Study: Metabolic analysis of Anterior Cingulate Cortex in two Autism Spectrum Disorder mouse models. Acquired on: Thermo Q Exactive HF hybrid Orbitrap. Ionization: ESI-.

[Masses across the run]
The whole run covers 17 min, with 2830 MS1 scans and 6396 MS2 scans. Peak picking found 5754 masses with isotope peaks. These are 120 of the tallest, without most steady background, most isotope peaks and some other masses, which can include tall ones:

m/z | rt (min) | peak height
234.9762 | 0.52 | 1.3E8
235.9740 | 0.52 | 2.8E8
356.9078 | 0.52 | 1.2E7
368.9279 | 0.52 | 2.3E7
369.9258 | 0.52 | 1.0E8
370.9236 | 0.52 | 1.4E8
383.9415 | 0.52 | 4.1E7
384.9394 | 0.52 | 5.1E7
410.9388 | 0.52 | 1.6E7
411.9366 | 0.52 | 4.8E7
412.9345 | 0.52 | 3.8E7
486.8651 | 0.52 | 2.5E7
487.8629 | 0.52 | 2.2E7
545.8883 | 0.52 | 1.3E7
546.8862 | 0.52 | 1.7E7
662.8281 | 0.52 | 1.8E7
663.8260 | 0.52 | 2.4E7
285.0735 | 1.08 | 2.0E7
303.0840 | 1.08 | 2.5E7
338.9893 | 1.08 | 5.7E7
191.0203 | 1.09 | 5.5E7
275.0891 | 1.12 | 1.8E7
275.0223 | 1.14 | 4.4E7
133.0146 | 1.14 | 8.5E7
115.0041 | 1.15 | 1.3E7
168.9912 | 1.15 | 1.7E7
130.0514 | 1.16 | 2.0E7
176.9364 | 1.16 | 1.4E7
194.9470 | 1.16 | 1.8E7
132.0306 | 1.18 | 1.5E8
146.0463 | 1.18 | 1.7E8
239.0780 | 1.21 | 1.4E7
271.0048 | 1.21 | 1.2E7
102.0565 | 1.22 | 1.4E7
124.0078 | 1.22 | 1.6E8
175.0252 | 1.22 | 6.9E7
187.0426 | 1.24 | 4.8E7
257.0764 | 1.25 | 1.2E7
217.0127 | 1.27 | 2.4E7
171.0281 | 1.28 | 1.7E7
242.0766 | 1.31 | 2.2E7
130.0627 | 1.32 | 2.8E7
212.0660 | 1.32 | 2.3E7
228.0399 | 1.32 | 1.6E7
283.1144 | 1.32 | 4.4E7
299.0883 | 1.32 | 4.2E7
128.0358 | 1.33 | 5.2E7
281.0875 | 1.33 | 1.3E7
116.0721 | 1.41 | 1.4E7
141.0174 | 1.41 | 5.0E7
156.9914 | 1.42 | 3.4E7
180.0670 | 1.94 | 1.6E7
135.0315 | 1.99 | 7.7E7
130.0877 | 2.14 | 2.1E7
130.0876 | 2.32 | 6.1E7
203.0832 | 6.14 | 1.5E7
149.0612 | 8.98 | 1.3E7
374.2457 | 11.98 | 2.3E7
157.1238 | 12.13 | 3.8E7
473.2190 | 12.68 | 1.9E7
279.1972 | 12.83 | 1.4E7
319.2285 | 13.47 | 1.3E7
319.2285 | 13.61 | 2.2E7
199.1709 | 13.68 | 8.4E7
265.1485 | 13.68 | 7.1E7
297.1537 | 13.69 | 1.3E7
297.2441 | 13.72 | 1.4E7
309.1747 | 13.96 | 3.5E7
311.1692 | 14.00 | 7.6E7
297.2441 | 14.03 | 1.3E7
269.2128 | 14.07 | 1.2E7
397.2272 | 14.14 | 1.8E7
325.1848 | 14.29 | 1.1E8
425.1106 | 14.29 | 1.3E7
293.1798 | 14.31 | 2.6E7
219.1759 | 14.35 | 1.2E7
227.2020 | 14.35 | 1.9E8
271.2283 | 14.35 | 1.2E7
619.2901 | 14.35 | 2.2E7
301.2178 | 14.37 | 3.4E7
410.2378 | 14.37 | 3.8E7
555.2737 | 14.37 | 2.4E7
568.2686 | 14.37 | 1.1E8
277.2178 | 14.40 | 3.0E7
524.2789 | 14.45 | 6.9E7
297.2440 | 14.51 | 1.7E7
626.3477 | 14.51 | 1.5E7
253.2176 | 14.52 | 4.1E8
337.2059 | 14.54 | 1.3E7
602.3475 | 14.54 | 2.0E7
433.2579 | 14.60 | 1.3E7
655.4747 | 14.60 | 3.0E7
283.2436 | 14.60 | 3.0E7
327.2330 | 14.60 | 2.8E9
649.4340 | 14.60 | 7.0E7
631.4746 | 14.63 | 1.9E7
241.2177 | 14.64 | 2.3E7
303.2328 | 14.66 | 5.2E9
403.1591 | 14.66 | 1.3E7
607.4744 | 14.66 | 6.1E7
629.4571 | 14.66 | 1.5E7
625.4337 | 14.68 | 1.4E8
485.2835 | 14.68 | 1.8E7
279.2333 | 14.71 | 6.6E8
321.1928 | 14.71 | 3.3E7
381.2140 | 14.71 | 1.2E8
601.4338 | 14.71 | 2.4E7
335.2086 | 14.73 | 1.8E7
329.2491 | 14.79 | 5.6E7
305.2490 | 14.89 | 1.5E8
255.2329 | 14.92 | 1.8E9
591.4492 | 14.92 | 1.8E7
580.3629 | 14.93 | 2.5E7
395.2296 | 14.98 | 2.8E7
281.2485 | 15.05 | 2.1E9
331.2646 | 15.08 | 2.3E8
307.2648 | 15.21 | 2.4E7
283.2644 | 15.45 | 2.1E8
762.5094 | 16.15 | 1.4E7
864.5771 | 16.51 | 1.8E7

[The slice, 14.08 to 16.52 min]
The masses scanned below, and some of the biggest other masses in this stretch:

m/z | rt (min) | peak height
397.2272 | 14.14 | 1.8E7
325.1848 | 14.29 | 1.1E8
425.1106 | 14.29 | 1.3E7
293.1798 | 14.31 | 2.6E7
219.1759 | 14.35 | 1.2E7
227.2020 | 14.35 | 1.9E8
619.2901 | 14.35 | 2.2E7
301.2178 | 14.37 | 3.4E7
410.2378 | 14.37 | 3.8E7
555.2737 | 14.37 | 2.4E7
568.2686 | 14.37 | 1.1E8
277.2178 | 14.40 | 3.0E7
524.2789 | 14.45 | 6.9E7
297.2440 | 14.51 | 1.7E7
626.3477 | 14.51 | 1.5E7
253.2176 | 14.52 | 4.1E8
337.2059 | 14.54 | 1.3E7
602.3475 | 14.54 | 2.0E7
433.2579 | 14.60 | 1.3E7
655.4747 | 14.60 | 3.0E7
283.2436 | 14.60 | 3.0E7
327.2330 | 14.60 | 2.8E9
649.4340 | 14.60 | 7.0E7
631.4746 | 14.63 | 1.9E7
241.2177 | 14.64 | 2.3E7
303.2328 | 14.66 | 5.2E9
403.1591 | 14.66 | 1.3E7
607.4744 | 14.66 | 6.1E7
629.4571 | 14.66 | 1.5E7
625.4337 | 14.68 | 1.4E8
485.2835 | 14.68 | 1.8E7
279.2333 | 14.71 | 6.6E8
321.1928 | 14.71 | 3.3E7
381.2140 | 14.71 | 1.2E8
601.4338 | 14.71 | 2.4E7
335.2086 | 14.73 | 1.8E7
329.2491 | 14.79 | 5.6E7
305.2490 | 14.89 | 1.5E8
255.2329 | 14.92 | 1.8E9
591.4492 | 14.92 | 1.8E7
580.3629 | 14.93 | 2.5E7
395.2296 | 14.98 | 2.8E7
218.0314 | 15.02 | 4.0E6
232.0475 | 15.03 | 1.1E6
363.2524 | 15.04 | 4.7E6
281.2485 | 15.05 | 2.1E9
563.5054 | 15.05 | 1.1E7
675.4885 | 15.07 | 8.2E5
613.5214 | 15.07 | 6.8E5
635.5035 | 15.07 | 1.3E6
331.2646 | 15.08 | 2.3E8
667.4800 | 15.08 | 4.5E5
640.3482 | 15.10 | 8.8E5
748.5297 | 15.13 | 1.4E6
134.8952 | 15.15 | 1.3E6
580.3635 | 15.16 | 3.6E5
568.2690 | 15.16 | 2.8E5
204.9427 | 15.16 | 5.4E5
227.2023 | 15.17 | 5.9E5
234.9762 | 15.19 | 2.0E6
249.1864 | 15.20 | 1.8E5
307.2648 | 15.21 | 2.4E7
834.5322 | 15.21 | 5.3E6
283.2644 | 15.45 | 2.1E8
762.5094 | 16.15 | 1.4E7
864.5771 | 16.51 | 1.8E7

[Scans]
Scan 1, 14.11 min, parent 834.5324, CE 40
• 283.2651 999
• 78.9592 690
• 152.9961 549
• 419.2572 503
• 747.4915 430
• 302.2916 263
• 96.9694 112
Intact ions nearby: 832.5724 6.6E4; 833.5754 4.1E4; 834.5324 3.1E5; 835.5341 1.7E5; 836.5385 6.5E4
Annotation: Likely formula C46H78NO10P ([M-H]-, ion C46H77NO10P-).
Assigned peaks:
- 419.2572: C21H40O6P-
- 283.2651: C18H35O2-
- 152.9961: C3H6O5P-
- 96.9694: H2O4P-
- 78.9592: O3P-

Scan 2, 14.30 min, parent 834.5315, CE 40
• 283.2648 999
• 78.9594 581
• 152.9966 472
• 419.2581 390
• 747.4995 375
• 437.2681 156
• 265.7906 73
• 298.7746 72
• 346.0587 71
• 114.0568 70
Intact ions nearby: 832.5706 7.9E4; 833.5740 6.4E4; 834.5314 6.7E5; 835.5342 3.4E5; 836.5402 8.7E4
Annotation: Likely formula C46H78NO10P ([M-H]-, ion C46H77NO10P-).
Assigned peaks:
- 747.4995: C43H72O8P- (C3H5NO2 lost)
- 437.2681: C21H42O7P-
- 419.2581: C21H40O6P-
- 283.2648: C18H35O2-
- 152.9966: C3H6O5P-
- 114.0568: C5H8NO2-
- 78.9594: O3P-

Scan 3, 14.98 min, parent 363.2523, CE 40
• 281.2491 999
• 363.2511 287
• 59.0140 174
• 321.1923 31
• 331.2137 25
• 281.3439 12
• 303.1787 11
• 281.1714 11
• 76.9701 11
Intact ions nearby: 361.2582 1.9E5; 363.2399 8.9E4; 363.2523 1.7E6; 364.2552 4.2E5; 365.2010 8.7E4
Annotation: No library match. Tentative formulas, best first: C20H34F3O2-, score 0.24.

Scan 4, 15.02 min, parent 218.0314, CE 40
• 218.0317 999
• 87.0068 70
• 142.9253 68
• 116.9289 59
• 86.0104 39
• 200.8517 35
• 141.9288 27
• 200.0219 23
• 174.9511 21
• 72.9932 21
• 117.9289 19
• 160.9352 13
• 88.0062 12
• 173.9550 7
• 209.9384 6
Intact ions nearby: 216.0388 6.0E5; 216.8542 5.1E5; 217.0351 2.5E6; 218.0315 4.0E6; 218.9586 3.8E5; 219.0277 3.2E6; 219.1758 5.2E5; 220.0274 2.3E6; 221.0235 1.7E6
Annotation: Likely inorganic or metal-containing ion. This scan alone may not settle the call.

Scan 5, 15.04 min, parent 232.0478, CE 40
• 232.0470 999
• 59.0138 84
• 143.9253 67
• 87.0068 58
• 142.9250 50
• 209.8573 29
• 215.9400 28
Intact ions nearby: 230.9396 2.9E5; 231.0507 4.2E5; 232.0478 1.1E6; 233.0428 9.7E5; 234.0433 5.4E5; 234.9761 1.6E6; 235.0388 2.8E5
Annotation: Likely inorganic or metal-containing ion. This scan alone may not settle the call.

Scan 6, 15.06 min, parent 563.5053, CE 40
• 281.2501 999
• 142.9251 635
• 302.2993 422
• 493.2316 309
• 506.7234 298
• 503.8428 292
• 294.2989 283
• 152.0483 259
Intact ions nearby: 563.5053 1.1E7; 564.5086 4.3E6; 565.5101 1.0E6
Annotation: Tentative composition C36H67O4-. Some main peaks are unassigned, so the spectrum may be mixed.

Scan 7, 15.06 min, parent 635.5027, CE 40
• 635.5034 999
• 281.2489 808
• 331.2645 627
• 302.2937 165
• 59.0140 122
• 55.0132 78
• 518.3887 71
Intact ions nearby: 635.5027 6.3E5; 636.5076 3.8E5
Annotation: Tentative composition C40H68NaO4-. This ion alone may not settle the call.
Assigned peaks:
- 635.5034: precursor
- 331.2645: C22H35O2-
- 281.2489: C18H33O2-
- 59.0140: C2H3O2-

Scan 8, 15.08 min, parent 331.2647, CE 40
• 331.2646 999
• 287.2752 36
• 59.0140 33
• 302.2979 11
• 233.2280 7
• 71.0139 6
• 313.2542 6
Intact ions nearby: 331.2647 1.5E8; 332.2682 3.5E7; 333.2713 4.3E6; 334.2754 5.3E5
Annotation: Likely formula C22H36O2 ([M-H]-, ion C22H35O2-).
Assigned peaks:
- 331.2646: precursor
- 313.2542: C22H33O- (H2O lost)
- 287.2752: C21H35- (CO2 lost)
- 233.2280: C17H29- (C5H6O2 lost)
- 71.0139: C3H3O2-
- 59.0140: C2H3O2-

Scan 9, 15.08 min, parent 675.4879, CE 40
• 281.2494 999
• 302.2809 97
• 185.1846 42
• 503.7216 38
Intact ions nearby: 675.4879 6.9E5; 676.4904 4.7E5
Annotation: Tentative composition C40H67O8-. This scan alone may not settle the call.
Assigned peaks:
- 281.2494: C18H33O2-

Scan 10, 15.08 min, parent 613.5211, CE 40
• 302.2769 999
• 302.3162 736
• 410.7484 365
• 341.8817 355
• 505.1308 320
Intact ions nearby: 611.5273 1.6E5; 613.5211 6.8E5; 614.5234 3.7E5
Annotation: Tentative composition C40H69O4-. Some main peaks are unassigned, so the spectrum may be mixed.

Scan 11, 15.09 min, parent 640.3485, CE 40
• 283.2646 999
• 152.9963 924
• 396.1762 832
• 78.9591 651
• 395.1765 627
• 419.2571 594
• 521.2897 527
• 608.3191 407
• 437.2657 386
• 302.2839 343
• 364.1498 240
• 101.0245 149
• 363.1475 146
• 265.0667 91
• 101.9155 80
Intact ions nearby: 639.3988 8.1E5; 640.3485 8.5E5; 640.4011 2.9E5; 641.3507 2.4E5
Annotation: Tentative composition C29H55NO12P-.
Assigned peaks:
- 521.2897: C25H46O9P-
- 419.2571: C21H40O6P-
- 363.1475: C15H26NO7P-•
- 283.2646: C18H35O2-
- 152.9963: C3H6O5P-
- 101.0245: C4H5O3-
- 78.9591: O3P-

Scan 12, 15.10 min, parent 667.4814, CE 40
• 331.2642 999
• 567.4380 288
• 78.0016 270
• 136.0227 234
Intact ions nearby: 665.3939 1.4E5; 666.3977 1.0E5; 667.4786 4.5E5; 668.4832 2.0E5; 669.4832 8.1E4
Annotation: Tentative composition C38H67O9-. This scan alone may not settle the call.
Assigned peaks:
- 331.2642: C22H35O2-

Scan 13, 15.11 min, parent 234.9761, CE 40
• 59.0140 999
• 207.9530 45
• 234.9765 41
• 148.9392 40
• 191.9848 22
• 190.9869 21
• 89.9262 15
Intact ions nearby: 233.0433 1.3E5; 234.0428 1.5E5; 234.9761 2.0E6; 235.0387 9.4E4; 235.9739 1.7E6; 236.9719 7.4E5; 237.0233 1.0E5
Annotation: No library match. Tentative formulas, best first: C6H4ClN2O6-, score 0.10.

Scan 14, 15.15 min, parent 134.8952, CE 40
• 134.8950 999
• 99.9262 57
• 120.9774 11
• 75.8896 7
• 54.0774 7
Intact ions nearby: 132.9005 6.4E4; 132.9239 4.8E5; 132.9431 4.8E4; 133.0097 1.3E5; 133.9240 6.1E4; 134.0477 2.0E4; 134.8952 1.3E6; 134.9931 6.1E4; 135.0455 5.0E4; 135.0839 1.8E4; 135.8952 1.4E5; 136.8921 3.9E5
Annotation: Likely inorganic or metal-containing ion.

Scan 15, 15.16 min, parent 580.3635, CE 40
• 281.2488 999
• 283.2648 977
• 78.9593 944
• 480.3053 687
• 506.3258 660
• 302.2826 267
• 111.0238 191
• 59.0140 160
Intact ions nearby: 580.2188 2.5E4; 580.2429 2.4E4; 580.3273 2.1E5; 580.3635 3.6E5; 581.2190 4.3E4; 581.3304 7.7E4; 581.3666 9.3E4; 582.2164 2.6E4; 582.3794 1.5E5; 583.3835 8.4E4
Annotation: The ion is C28H55NO9P-.
Assigned peaks:
- 506.3258: C25H49NO7P- (C3H6O2 lost)
- 283.2648: C18H35O2-
- 281.2488: C18H33O2-
- 78.9593: O3P-
- 59.0140: C2H3O2-

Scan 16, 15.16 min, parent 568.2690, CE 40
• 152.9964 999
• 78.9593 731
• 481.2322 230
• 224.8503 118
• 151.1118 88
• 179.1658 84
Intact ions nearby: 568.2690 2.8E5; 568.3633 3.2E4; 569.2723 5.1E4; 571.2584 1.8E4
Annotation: Likely the lipid LPS 22:6 (C28H44NO9P, [M-H]-).
Assigned peaks:
- 152.9964: C3H6O5P-
- 78.9593: O3P-

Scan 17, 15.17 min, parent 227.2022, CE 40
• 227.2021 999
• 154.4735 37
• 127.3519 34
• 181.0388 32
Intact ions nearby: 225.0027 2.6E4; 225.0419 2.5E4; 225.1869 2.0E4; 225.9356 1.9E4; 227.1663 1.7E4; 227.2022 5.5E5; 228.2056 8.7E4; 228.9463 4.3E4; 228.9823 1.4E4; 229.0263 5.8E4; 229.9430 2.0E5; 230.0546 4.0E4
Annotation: The ion is C14H27O2-. This scan alone may not settle the call.

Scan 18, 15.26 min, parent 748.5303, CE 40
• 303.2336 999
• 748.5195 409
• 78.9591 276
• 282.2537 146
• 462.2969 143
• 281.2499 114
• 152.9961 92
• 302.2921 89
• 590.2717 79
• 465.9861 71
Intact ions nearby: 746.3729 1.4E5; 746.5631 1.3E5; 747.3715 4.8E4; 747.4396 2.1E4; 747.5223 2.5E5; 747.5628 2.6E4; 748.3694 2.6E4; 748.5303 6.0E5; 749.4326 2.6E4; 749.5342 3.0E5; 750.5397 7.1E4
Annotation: Likely formula C43H76NO7P ([M-H]-, ion C43H75NO7P-). Class: Glycerophospholipids.
Assigned peaks:
- 303.2336: C20H31O2-
- 281.2499: C18H33O2-
- 152.9961: C3H6O5P-
- 78.9591: O3P-

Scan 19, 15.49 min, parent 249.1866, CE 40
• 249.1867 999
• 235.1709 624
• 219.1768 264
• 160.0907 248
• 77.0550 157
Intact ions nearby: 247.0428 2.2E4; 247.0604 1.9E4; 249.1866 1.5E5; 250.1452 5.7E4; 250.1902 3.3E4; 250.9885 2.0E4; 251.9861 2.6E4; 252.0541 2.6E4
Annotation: Likely formula C16H26O2 ([M-H]-, ion C16H25O2-).
Assigned peaks:
- 249.1867: precursor
- 235.1709: C15H23O2- (CH2 lost)
- 219.1768: C15H23O- (CH2O lost)
- 160.0907: C11H12O-•
Structure candidates for C16H26O2 [M-H]-, most likely first:
- 28% 2,6-ditert-butyl-4-(methoxymethyl)phenol, COCc1cc(C(C)(C)C)c(O)c(C(C)(C)C)c1
- 6% 4-(methoxymethyl)-2,6-bis(2-methylpropyl)phenol, COCc1cc(CC(C)C)c(O)c(CC(C)C)c1
- 6% Cc1cc(C(C)(C)CC(C)(C)C)cc(CO)c1O
- 4% 2,6-di(butan-2-yl)-4-(methoxymethyl)phenol, CCC(C)c1cc(COC)cc(C(C)CC)c1O
- 56% other

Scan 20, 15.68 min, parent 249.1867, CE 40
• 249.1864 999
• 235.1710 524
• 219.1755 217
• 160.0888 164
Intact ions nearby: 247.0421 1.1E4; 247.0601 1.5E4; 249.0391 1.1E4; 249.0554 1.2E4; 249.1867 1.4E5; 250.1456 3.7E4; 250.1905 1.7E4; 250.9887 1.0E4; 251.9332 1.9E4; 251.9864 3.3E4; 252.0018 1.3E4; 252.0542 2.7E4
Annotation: Likely formula C16H26O2 ([M-H]-, ion C16H25O2-).
Assigned peaks:
- 249.1864: precursor
- 235.1710: C15H23O2- (CH2 lost)
- 219.1755: C15H23O- (CH2O lost)
Structure candidates for C16H26O2 [M-H]-, most likely first:
- 28% 2,6-ditert-butyl-4-(methoxymethyl)phenol, COCc1cc(C(C)(C)C)c(O)c(C(C)(C)C)c1
- 6% 4-(methoxymethyl)-2,6-bis(2-methylpropyl)phenol, COCc1cc(CC(C)C)c(O)c(CC(C)C)c1
- 6% Cc1cc(C(C)(C)CC(C)(C)C)cc(CO)c1O
- 4% 2,6-di(butan-2-yl)-4-(methoxymethyl)phenol, CCC(C)c1cc(COC)cc(C(C)CC)c1O
- 56% other

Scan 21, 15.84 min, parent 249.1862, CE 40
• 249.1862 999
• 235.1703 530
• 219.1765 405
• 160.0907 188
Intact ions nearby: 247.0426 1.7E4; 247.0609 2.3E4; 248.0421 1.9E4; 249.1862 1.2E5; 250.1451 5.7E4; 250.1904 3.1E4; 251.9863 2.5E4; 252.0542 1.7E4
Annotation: Likely formula C16H26O2 ([M-H]-, ion C16H25O2-).
Assigned peaks:
- 249.1862: precursor
- 235.1703: C15H23O2- (CH2 lost)
- 219.1765: C15H23O- (CH2O lost)
- 160.0907: C11H12O-•
Structure candidates for C16H26O2 [M-H]-, most likely first:
- 28% 2,6-ditert-butyl-4-(methoxymethyl)phenol, COCc1cc(C(C)(C)C)c(O)c(C(C)(C)C)c1
- 6% 4-(methoxymethyl)-2,6-bis(2-methylpropyl)phenol, COCc1cc(CC(C)C)c(O)c(CC(C)C)c1
- 6% Cc1cc(C(C)(C)CC(C)(C)C)cc(CO)c1O
- 4% 2,6-di(butan-2-yl)-4-(methoxymethyl)phenol, CCC(C)c1cc(COC)cc(C(C)CC)c1O
- 56% other

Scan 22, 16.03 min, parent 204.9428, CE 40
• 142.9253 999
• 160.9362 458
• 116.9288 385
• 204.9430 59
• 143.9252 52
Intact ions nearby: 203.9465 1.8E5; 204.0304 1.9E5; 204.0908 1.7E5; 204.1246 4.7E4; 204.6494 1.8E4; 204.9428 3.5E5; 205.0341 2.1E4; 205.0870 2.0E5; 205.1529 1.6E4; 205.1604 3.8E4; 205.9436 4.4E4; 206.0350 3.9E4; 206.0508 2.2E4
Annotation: Likely inorganic or metal-containing ion.

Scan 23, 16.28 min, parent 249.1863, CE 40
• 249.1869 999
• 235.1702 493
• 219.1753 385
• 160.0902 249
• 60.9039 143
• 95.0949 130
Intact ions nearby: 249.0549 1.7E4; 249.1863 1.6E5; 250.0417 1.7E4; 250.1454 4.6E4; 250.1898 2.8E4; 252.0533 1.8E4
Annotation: The ion is C16H25O2-.
Assigned peaks:
- 249.1869: precursor
- 235.1702: C15H23O2- (CH2 lost)
- 219.1753: C15H23O- (CH2O lost)
- 160.0902: C11H12O-•

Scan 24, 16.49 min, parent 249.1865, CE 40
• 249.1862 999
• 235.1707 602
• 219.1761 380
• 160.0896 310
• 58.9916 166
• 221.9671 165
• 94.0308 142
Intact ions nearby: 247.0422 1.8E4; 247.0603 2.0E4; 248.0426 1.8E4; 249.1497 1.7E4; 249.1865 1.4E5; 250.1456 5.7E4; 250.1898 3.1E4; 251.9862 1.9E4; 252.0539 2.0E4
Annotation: Likely formula C16H26O2 ([M-H]-, ion C16H25O2-).
Assigned peaks:
- 249.1862: precursor
- 235.1707: C15H23O2- (CH2 lost)
- 219.1761: C15H23O- (CH2O lost)
- 160.0896: C11H12O-•
Structure candidates for C16H26O2 [M-H]-, most likely first:
- 27% 2,6-ditert-butyl-4-(methoxymethyl)phenol, COCc1cc(C(C)(C)C)c(O)c(C(C)(C)C)c1
- 6% 4-(methoxymethyl)-2,6-bis(2-methylpropyl)phenol, COCc1cc(CC(C)C)c(O)c(CC(C)C)c1
- 6% Cc1cc(C(C)(C)CC(C)(C)C)cc(CO)c1O
- 4% 2,6-di(butan-2-yl)-4-(methoxymethyl)phenol, CCC(C)c1cc(COC)cc(C(C)CC)c1O
- 57% other

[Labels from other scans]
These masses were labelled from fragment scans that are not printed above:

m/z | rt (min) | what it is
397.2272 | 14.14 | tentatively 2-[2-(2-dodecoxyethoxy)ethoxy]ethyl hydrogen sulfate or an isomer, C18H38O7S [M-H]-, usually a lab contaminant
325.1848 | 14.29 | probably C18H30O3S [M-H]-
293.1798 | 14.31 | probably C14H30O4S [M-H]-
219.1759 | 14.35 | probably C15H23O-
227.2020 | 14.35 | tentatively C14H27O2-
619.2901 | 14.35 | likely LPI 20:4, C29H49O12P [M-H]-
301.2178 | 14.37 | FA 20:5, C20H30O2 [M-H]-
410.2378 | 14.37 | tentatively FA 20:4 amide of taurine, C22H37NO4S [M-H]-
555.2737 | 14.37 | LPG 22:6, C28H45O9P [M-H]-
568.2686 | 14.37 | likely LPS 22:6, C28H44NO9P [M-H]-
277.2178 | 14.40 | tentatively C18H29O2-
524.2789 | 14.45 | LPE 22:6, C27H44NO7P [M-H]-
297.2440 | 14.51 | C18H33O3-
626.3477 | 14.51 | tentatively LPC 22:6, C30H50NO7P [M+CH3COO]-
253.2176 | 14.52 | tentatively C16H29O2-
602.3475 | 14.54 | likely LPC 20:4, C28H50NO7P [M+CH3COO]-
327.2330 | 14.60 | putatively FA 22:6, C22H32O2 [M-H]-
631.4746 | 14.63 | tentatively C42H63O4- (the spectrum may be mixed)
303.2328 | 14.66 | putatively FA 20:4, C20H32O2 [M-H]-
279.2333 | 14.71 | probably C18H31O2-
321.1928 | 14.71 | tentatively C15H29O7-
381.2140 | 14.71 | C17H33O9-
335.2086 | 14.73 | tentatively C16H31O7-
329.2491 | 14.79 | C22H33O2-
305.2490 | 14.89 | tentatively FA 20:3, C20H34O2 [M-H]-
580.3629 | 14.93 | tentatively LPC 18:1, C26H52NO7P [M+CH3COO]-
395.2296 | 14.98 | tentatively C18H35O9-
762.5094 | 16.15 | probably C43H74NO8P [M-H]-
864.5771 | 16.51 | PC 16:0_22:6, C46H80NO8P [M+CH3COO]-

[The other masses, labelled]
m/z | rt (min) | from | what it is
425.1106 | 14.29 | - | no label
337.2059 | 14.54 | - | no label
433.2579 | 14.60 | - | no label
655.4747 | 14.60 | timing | probably [2M-H]- of the molecule that gives 327.2330 (putatively FA 22:6)
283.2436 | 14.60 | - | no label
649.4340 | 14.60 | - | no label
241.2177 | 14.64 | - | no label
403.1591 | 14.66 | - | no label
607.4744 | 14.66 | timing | probably [2M-H]- of the molecule that gives 303.2328 (putatively FA 20:4)
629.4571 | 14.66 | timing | probably [2M+Na-2H]- of the molecule that gives 303.2328 (putatively FA 20:4)
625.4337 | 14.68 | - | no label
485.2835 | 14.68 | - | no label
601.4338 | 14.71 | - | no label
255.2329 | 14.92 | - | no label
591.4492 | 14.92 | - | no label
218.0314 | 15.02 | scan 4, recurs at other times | probably an inorganic or metal-containing ion (perhaps background, or a peak's tail)
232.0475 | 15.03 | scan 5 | probably an inorganic or metal-containing ion
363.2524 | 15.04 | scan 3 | no label
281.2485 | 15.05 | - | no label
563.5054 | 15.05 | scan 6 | tentatively C36H67O4- (the spectrum may be mixed)
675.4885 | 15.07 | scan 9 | tentatively C40H67O8-
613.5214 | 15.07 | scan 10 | tentatively C40H69O4- (the spectrum may be mixed)
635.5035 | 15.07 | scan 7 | tentatively C40H68NaO4-
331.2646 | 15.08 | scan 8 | probably C22H36O2 [M-H]-
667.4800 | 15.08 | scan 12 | tentatively C38H67O9-
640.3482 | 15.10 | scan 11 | tentatively C29H55NO12P-
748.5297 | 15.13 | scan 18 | probably C43H76NO7P [M-H]-
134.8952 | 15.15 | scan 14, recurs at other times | probably an inorganic or metal-containing ion (perhaps background, or a peak's tail)
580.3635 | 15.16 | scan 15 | C28H55NO9P-
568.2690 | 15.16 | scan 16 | likely LPS 22:6, C28H44NO9P [M-H]-
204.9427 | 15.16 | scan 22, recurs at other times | probably an inorganic or metal-containing ion (perhaps background, or a peak's tail)
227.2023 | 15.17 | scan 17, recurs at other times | probably C14H27O2- (perhaps background, or a peak's tail)
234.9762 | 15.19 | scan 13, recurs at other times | no label (perhaps background, or a peak's tail)
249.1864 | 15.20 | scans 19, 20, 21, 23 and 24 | probably C16H26O2 [M-H]-
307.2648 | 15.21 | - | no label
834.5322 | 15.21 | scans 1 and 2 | probably C46H78NO10P [M-H]-
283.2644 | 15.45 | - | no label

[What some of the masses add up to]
- At 14.60 min, 2 masses probably come from one molecule, putatively FA 22:6 (C22H32O2): 327.2330 [M-H]- and 655.4747 [2M-H]-.
- At 14.66 min, 3 masses probably come from one molecule, putatively FA 20:4 (C20H32O2): 303.2328 [M-H]-, 607.4744 [2M-H]- and 629.4571 [2M+Na-2H]-.